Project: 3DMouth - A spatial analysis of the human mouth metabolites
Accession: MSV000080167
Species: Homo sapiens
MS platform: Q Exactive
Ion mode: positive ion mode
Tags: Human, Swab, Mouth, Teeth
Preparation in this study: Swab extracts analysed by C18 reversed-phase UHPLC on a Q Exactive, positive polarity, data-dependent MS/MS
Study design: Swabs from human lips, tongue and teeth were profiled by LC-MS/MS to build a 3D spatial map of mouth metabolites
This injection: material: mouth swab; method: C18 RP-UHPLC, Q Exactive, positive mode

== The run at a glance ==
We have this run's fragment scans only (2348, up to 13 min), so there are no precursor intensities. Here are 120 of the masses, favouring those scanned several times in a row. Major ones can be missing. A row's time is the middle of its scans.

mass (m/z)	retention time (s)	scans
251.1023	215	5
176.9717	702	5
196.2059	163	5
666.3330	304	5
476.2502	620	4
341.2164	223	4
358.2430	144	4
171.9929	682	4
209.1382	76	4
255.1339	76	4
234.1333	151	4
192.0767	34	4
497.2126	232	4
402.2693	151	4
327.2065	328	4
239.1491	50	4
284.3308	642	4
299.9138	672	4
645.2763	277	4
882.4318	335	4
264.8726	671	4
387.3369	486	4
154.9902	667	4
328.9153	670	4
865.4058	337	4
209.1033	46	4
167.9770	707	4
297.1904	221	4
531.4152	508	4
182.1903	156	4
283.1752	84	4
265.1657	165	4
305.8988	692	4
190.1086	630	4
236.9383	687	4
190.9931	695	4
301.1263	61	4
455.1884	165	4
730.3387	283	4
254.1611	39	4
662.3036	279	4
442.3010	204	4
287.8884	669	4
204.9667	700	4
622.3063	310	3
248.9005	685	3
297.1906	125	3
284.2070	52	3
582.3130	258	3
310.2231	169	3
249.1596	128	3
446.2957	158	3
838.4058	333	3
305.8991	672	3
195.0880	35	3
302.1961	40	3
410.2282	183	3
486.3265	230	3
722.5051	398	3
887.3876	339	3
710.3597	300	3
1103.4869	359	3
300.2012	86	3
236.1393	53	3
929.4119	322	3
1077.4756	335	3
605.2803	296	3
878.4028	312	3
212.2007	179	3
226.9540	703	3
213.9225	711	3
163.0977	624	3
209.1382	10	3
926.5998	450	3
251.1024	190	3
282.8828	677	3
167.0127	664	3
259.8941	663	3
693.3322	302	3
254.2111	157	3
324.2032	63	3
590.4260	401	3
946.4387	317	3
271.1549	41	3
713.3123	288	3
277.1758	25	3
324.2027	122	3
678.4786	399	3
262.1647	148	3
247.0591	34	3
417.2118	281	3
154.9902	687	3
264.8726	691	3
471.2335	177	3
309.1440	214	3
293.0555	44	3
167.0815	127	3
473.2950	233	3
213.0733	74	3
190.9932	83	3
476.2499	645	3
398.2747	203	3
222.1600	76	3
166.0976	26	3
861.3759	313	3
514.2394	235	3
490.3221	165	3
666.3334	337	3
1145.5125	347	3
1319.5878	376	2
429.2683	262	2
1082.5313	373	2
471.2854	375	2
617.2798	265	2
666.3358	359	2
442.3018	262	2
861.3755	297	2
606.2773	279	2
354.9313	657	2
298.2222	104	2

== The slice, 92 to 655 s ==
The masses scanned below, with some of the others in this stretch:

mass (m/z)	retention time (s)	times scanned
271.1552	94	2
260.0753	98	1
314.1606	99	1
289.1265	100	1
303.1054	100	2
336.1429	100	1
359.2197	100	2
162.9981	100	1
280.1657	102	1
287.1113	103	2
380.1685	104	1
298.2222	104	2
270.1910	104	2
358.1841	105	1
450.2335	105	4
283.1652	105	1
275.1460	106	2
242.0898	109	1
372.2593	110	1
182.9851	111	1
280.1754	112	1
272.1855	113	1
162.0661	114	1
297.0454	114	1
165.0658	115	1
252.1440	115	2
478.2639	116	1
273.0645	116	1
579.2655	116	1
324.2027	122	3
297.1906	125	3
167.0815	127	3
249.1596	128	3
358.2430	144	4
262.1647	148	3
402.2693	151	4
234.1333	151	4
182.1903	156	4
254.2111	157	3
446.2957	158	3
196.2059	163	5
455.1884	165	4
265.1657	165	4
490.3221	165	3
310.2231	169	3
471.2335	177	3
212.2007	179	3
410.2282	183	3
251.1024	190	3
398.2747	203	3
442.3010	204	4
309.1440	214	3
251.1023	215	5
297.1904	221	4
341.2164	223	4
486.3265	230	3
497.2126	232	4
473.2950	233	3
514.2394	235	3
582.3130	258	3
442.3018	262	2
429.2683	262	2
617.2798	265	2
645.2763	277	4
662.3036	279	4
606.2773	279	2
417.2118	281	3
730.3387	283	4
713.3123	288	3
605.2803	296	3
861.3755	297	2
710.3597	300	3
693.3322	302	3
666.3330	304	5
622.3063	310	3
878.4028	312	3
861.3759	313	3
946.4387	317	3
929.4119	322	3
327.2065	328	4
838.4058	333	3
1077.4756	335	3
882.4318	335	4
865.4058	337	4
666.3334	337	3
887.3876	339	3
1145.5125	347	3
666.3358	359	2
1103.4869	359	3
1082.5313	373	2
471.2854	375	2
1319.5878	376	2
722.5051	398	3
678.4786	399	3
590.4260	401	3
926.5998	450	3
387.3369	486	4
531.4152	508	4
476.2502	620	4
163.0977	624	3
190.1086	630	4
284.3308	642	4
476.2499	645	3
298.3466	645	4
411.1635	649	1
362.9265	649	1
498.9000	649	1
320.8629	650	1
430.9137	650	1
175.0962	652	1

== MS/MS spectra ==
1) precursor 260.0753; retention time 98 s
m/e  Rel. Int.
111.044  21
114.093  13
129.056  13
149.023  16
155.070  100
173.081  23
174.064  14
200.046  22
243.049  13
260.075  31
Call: Likely formula C9H11N5O3 ([M+Na]+, ion C9H11N5NaO3+). A better scan would help confirm this. (p = 0.71).
Fragment ions:
260.075 C9H11N5NaO3+ precursor
243.049 C9H8N4NaO3+ (NH3 lost)
200.046 C8H7N3NaO2+ (CH4N2O lost)
129.056 C6H9O3+
111.044 C6H7O2+

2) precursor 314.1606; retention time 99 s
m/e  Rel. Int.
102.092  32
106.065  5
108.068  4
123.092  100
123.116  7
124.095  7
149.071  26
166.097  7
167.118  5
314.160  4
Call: Unknown.

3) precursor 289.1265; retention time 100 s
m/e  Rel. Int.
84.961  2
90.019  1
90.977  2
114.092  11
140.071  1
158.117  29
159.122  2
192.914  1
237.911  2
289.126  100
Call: Ion formula probably C11H22NaO7+. This ion alone may not settle the call.

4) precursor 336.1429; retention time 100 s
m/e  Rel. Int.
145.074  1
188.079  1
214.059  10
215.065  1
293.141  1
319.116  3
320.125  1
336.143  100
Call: Likely formula C16H19N5O2 ([M+Na]+, ion C16H19N5NaO2+). (p = 0.82).
Fragment ions:
336.143 C16H19N5NaO2+ precursor
319.116 C16H16N4NaO2+ (NH3 lost)
293.141 C15H18N4NaO+ (HNCO lost)
214.059 C9H9N3NaO2+
188.079 C8H11N3NaO+

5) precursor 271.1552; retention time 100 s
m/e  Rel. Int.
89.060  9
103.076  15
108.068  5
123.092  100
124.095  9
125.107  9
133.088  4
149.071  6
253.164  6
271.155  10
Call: Likely formula C15H18N4O ([M+H]+, ion C15H19N4O+). (p = 0.85). Likely class: Benzene and substituted derivatives.
Fragment ions:
271.155 C15H19N4O+ precursor
149.071 C8H9N2O+
125.107 C7H13N2+
123.092 C7H11N2+
Structure candidates for C15H18N4O [M+H]+, most likely first:
0.32 1,3-bis(5-amino-2-methylphenyl)urea, Cc1ccc(N)cc1NC(=O)Nc1cc(N)ccc1C
0.12 1,3-bis(3-amino-4-methylphenyl)urea, Cc1ccc(NC(=O)Nc2ccc(C)c(N)c2)cc1N
0.56 not listed

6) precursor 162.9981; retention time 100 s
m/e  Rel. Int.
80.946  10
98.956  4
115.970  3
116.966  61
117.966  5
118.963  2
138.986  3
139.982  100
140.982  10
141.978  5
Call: Likely inorganic or metal-containing ion. (p = 0.80)

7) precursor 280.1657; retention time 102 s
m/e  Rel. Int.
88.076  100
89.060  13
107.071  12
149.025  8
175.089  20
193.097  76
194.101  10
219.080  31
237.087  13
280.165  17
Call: Ion formula probably C14H22N3O3+. (p = 0.52).
Fragment ions:
280.165 C14H22N3O3+ precursor
193.097 C10H13N2O2+ (C4H9NO lost)
175.089 C10H11N2O+
149.025 C8H5O3+
107.071 C4H11O3+
88.076 C4H10NO+

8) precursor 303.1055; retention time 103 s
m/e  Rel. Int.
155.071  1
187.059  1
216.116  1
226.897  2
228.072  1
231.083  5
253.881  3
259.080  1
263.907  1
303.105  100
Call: Ion formula probably C11H20NaO8+. (p = 0.55).
Fragment ions:
303.105 C11H20NaO8+ precursor
231.083 C8H16NaO6+ (C3H4O2 lost)

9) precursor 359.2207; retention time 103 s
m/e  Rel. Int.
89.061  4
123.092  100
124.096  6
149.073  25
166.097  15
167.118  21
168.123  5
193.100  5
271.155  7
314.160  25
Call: Ion formula probably C18H27N6O2+. (p = 0.65).
Fragment ions:
314.160 C16H20N5O2+ (C2H7N lost)
271.155 C15H19N4O+ (C3H8N2O lost)
167.118 C9H15N2O+
166.097 C8H12N3O+
149.073 C8H9N2O+
123.092 C7H11N2+

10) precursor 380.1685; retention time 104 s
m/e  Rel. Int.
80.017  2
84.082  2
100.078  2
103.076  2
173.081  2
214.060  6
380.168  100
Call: Likely formula C18H23N5O3 ([M+Na]+, ion C18H23N5NaO3+). This ion alone may not settle the call. (p = 0.81).
Fragment ions:
380.168 C18H23N5NaO3+ precursor
103.076 C5H11O2+
100.078 C5H10NO+
84.082 C5H10N+

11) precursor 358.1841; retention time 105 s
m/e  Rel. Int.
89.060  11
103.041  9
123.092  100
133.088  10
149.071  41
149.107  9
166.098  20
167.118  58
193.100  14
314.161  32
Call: Appears at about the same time as scan 10, and the two masses fit one molecule, C18H23N5O3, as [M+Na]+ there and [M+H]+ here. That would make the ion C18H24N5O3+.
Fragment ions:
314.161 C16H20N5O2+ (C2H4O lost)
193.100 C15H13+
167.118 C9H15N2O+
166.098 C8H12N3O+
149.107 C9H13N2+
149.071 C8H9N2O+
123.092 C7H11N2+
103.041 C4H7O3+

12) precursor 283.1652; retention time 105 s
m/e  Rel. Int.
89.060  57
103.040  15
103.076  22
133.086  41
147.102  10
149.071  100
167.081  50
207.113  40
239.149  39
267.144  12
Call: Ion formula probably C14H23N2O4+. (p = 0.53).
Fragment ions:
207.113 C11H15N2O2+ (C3H8O2 lost)
167.081 C8H11N2O2+
149.071 C8H9N2O+
147.102 C7H15O3+
103.076 C5H11O2+
103.040 C4H7O3+

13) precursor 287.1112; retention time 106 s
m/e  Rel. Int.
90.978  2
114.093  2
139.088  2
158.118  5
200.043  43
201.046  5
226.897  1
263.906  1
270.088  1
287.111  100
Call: Likely formula C12H16N4O3 ([M+Na]+, ion C12H16N4NaO3+). This ion alone may not settle the call. (p = 0.80).
Fragment ions:
287.111 C12H16N4NaO3+ precursor
200.043 C8H7N3NaO2+ (C4H9NO lost)
139.088 C7H11N2O+
114.093 C6H12NO+
90.978 C3NaO2+

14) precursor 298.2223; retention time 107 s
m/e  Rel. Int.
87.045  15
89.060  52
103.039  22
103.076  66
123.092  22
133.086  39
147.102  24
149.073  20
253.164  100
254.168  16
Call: Ion formula probably C13H32NO6+. (p = 0.57).
Fragment ions:
253.164 C11H25O6+ (C2H7N lost)
147.102 C7H15O3+
103.076 C5H11O2+
103.039 C4H7O3+
89.060 C4H9O2+
87.045 C4H7O2+

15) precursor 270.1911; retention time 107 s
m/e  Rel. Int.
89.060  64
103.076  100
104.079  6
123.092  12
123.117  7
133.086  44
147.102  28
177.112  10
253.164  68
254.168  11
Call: C11H24O6, seen as [M+NH4]+; assigned to 2,5,8,11,14-Pentaoxahexadecan-16-ol, COCCOCCOCCOCCOCCO. (p = 0.94). Likely class: Organooxygen compounds.
Fragment ions:
253.164 C11H25O6+ (NH3 lost)
177.112 C8H17O4+
147.102 C7H15O3+ (*CCOCCOCCOC)
123.117 C9H15+
103.076 C5H11O2+ (*CCOCCOC)
89.060 C4H9O2+
Structure candidates for C11H24O6 [M+NH4]+, most likely first:
0.94 2,5,8,11,14-Pentaoxahexadecan-16-ol, COCCOCCOCCOCCOCCO
0.06 not listed

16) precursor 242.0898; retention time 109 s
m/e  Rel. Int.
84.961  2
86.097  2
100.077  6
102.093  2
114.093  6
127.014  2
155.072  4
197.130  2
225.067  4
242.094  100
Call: Candidate ion formulas, none certain: C13H12N3O2+, score 0.53. If right, neutral C13H11N3O2, [M+H]+. Small ions: 86.097 C5H12N+. Often a marker: 86.097 (leucine or isoleucine immonium); isomers are possible.

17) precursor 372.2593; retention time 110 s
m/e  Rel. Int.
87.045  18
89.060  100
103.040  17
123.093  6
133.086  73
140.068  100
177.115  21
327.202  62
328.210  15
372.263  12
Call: Composition C16H38NO8+; not identified further. (p = 0.91). Likely class: Organooxygen compounds. A better scan would help confirm this.
Fragment ions:
372.263 C16H38NO8+ precursor
327.202 C14H31O8+ (C2H7N lost)
103.040 C4H7O3+
89.060 C4H9O2+
87.045 C4H7O2+

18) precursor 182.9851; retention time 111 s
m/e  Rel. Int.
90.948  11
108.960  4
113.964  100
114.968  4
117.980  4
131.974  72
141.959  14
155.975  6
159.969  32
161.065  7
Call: Likely inorganic or metal-containing ion. (p = 0.80)

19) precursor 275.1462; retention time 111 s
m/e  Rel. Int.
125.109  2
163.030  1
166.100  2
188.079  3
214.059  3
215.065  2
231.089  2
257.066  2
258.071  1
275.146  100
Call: Comes out with scan 15, and the two masses fit one molecule, C11H24O6, as [M+NH4]+ there and [M+Na]+ here. So this ion is probably C11H24NaO6+.

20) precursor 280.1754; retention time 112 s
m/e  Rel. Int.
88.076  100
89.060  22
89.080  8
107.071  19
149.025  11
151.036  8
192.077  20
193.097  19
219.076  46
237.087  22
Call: Ion formula probably C12H26NO6+. (p = 0.75).
Fragment ions:
107.071 C4H11O3+
89.060 C4H9O2+

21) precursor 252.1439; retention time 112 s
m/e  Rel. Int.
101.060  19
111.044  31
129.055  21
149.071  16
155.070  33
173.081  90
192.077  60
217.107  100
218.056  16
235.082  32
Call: [M+NH4]+ of C10H18O6; a weak lead is 6-[2-(2-hydroxyethoxy)ethoxy]-6-oxohexanoic acid, O=C(O)CCCCC(=O)OCCOCCO or something close to it. (p = 0.52).
Fragment ions:
217.107 C10H17O5+ (H2O + NH3 lost)
129.055 C6H9O3+
111.044 C6H7O2+
101.060 C5H9O2+
Structure candidates for C10H18O6 [M+NH4]+, most likely first:
0.41 6-[2-(2-hydroxyethoxy)ethoxy]-6-oxohexanoic acid, O=C(O)CCCCC(=O)OCCOCCO
0.22 bis(2-hydroxyethyl) hexanedioate, O=C(CCCCC(=O)OCCO)OCCO
0.04 bis(2-hydroxyethyl) 3-methylpentanedioate, CC(CC(=O)OCCO)CC(=O)OCCO
0.33 not listed

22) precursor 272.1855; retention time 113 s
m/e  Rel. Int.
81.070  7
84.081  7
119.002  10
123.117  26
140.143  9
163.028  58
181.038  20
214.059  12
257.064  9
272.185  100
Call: Ion formula probably C14H26NO4+. A better scan would help confirm this.

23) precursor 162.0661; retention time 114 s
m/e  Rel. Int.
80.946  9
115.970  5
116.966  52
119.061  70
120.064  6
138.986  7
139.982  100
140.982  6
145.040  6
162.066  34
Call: Likely formula C8H7N3O ([M+H]+, ion C8H8N3O+). Some main peaks are unassigned, so the spectrum may be mixed.

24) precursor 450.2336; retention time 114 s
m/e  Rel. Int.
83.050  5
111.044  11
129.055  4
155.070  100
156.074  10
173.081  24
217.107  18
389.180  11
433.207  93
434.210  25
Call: [M+NH4]+ of C20H32O10, probably 1,4,7,14,17,20-hexaoxacyclohexacosane-8,13,21,26-tetrone, O=C1CCCCC(=O)OCCOCCOC(=O)CCCCC(=O)OCCOCCO1. (p = 0.74). Likely class: Carboxylic acids and derivatives.
Fragment ions:
433.207 C20H33O10+ (NH3 lost)
389.180 C18H29O9+ (C2H7NO lost)
217.107 C10H17O5+
129.055 C6H9O3+
111.044 C6H7O2+
83.050 C5H7O+
Structure candidates for C20H32O10 [M+NH4]+, most likely first:
0.74 1,4,7,14,17,20-hexaoxacyclohexacosane-8,13,21,26-tetrone, O=C1CCCCC(=O)OCCOCCOC(=O)CCCCC(=O)OCCOCCO1
0.26 not listed

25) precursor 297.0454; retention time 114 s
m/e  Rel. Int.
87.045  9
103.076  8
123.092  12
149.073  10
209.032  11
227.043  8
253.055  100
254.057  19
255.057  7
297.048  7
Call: Candidate ion formulas, none certain: C12H14N2O3PS+, score 0.16. Mass differences fit CO2 to 253.055. Small ions: 87.045 C4H7O2+.

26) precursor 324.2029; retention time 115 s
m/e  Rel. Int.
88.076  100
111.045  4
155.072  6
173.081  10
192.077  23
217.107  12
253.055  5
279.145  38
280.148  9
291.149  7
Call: Candidate ion formulas, none certain: C14H30NO7+, score 0.26. Mass differences fit C2H7N to 279.145. Small ions: 88.076 C4H10NO+.

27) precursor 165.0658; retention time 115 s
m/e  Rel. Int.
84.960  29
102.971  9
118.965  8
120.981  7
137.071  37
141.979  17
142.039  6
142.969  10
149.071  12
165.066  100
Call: Ion formula probably C8H9N2O2+.

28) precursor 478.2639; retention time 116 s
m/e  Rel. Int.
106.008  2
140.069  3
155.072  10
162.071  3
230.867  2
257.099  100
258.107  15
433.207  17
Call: Candidate ion formulas, none certain: C26H40NO5S+, score 0.19. Mass differences fit C2H7N to 433.207.

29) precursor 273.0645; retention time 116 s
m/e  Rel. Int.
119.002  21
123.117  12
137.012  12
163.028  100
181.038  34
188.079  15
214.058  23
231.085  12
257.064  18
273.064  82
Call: Candidate ion formulas, none certain: C9H13N4O4S+, score 0.11.

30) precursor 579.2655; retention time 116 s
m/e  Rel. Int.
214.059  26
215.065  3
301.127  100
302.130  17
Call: Likely formula C13H18N4O3 ([2M+Na]+, ion C26H36N8NaO6+). This ion alone may not settle the call. (p = 0.76)

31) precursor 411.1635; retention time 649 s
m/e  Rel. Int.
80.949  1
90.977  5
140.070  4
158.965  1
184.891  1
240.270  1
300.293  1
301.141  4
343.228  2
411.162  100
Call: Ion formula probably C18H28NaO9+. This ion alone may not settle the call.

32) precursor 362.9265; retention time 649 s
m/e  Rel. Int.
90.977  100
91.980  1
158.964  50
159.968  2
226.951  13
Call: Likely salt cluster ion. (p = 0.97)

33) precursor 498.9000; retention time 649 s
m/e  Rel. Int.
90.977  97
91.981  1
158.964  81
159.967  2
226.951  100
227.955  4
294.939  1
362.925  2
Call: Likely salt cluster ion. (p = 0.96)

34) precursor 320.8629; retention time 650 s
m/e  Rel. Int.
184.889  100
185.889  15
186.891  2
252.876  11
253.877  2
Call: Likely inorganic or metal-containing ion. (p = 0.80)

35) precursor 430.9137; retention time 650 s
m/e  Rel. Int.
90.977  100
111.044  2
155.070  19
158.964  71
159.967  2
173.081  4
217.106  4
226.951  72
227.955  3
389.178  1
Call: Likely salt cluster ion. (p = 0.80)

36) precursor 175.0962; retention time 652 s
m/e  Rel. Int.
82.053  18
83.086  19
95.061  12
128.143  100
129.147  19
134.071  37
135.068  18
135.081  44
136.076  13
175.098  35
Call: Composition C9H11N4+; not identified further. A better scan would help confirm this. (p = 0.94).
Fragment ions:
175.098 C9H11N4+ precursor
135.068 C6H7N4+ (C3H4 lost)
134.071 C7H8N3+ (C2H3N lost)
95.061 C5H7N2+ (C4H4N2 lost)

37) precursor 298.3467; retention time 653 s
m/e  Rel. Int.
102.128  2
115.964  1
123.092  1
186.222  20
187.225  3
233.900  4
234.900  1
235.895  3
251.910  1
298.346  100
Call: Ion formula probably C20H44N+. (p = 0.84).
Fragment ions:
298.346 C20H44N+ precursor
186.222 C12H28N+
102.128 C6H16N+

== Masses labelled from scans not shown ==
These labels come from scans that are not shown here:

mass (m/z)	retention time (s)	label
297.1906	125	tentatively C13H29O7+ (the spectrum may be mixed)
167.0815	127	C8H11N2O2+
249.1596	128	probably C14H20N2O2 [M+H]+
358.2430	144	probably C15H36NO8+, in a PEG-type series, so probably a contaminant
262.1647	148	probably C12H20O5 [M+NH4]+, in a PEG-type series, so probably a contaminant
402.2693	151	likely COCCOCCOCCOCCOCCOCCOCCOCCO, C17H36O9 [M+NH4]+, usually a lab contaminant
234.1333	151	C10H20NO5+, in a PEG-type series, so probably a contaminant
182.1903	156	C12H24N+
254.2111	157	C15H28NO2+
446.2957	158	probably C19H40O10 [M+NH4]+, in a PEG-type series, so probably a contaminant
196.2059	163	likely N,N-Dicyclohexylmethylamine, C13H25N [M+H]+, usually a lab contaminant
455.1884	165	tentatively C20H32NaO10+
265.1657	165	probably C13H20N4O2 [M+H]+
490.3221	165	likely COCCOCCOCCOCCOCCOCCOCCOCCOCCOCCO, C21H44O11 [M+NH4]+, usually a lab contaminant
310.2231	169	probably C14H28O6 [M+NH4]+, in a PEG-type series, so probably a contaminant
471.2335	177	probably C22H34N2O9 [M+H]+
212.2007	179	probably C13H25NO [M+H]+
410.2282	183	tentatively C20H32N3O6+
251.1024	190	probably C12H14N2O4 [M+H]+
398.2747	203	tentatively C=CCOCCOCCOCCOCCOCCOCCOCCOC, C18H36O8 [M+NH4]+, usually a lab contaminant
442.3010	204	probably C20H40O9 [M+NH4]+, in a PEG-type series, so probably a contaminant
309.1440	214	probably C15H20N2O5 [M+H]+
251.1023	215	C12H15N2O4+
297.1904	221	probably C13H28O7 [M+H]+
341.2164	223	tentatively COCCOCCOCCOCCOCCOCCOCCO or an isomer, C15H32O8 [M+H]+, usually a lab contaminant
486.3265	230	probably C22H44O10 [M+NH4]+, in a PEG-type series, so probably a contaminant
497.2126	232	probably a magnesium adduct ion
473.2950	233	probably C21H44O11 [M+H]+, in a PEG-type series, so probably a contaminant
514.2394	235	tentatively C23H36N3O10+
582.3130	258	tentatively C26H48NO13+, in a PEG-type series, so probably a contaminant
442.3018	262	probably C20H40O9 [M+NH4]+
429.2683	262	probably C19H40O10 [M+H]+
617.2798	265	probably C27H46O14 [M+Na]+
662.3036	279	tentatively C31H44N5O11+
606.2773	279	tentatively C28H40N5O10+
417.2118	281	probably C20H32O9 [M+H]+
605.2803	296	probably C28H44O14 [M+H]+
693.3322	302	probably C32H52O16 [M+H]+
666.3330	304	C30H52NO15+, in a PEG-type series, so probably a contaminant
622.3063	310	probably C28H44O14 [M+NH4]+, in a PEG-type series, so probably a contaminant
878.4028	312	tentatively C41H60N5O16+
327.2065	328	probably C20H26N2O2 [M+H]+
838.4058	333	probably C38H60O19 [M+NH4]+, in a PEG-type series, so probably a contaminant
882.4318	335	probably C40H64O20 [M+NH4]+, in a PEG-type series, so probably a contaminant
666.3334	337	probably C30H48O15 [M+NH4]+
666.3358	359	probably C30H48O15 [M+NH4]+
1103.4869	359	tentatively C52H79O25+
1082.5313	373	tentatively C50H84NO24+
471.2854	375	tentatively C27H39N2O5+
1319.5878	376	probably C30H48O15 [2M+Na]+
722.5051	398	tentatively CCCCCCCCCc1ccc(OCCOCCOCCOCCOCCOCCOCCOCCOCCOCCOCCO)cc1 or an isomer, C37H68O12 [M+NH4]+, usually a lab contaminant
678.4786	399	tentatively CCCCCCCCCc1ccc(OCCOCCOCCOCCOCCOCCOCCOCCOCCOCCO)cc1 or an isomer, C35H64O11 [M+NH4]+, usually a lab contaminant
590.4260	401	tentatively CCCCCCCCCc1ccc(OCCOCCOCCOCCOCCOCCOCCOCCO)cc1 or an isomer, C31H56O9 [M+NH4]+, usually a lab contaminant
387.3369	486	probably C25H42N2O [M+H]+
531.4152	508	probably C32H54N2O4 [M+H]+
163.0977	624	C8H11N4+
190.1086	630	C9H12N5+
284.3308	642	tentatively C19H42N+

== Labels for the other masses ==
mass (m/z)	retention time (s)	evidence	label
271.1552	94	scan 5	probably C15H18N4O [M+H]+
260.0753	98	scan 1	probably C9H11N5O3 [M+Na]+
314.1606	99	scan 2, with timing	probably [M+H]+ of the molecule that gives 336.1429 (C16H19N5O2)
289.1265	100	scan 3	tentatively C11H22NaO7+
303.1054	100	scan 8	tentatively C11H20NaO8+
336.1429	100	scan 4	probably C16H19N5O2 [M+Na]+
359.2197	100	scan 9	tentatively C18H27N6O2+
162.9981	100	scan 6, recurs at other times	probably an inorganic or metal-containing ion (perhaps background, or a peak's tail)
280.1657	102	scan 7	tentatively C14H22N3O3+
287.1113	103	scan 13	probably C12H16N4O3 [M+Na]+
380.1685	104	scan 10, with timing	probably [M+Na]+ of the molecule that gives 358.1841 (C18H23N5O3)
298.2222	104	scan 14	tentatively C13H32NO6+, in a PEG-type series, so probably a contaminant
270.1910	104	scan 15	2,5,8,11,14-Pentaoxahexadecan-16-ol, C11H24O6 [M+NH4]+, usually a lab contaminant
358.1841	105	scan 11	probably C18H23N5O3 [M+H]+
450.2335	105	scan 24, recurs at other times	likely 1,4,7,14,17,20-hexaoxacyclohexacosane-8,13,21,26-tetrone, C20H32O10 [M+NH4]+, usually a lab contaminant (perhaps background, or a peak's tail)
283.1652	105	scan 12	tentatively C14H23N2O4+
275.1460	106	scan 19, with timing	probably [M+Na]+ of the molecule that gives 270.1910 (2,5,8,11,14-Pentaoxahexadecan-16-ol), usually a lab contaminant
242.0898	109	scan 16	no label
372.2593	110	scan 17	probably C16H38NO8+
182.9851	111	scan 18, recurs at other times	probably an inorganic or metal-containing ion (perhaps background, or a peak's tail)
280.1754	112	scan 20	tentatively C12H26NO6+
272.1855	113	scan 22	tentatively C14H26NO4+
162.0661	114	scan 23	probably C8H7N3O [M+H]+ (the spectrum may be mixed)
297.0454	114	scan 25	no label
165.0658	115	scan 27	tentatively C8H9N2O2+
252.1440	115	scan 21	tentatively 6-[2-(2-hydroxyethoxy)ethoxy]-6-oxohexanoic acid or an isomer, C10H18O6 [M+NH4]+, usually a lab contaminant
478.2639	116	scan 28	no label
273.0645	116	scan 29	no label
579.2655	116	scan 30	probably C13H18N4O3 [2M+Na]+
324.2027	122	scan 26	no label
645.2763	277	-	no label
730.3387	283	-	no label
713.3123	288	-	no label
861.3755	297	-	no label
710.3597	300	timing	probably [M+NH4]+ of the molecule that gives 693.3322 (C32H52O16)
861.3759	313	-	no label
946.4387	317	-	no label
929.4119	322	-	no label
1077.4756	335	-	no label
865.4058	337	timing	probably [M+H]+ of the molecule that gives 882.4318 (C40H64O20), in a PEG-type series, so probably a contaminant
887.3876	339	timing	probably [M+Na]+ of the molecule that gives 882.4318 (C40H64O20), in a PEG-type series, so probably a contaminant
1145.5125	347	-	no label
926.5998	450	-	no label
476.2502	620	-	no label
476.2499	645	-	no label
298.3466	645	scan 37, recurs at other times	tentatively C20H44N+ (perhaps background, or a peak's tail)
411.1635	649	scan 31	tentatively C18H28NaO9+
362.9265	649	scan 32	probably a salt cluster ion
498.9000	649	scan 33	probably a salt cluster ion
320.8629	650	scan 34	probably an inorganic or metal-containing ion
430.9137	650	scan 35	probably a salt cluster ion
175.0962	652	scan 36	probably C9H11N4+

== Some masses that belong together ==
- At 100 s, 2 masses probably come from one molecule, C16H19N5O2: 336.1429 [M+Na]+ and 314.1606 [M+H]+.
- At 104 s, 2 masses probably come from one molecule, 2,5,8,11,14-Pentaoxahexadecan-16-ol (C11H24O6), usually a lab contaminant: 270.1910 [M+NH4]+ and 275.1460 [M+Na]+.
- At 105 s, 2 masses probably come from one molecule, C18H23N5O3: 358.1841 [M+H]+ and 380.1685 [M+Na]+.
- At 302 s, 2 masses probably come from one molecule, C32H52O16: 693.3322 [M+H]+ and 710.3597 [M+NH4]+.
- At 335 s, 3 masses probably come from one molecule, C40H64O20, in a PEG-type series, so probably a contaminant: 882.4318 [M+NH4]+, 865.4058 [M+H]+ and 887.3876 [M+Na]+.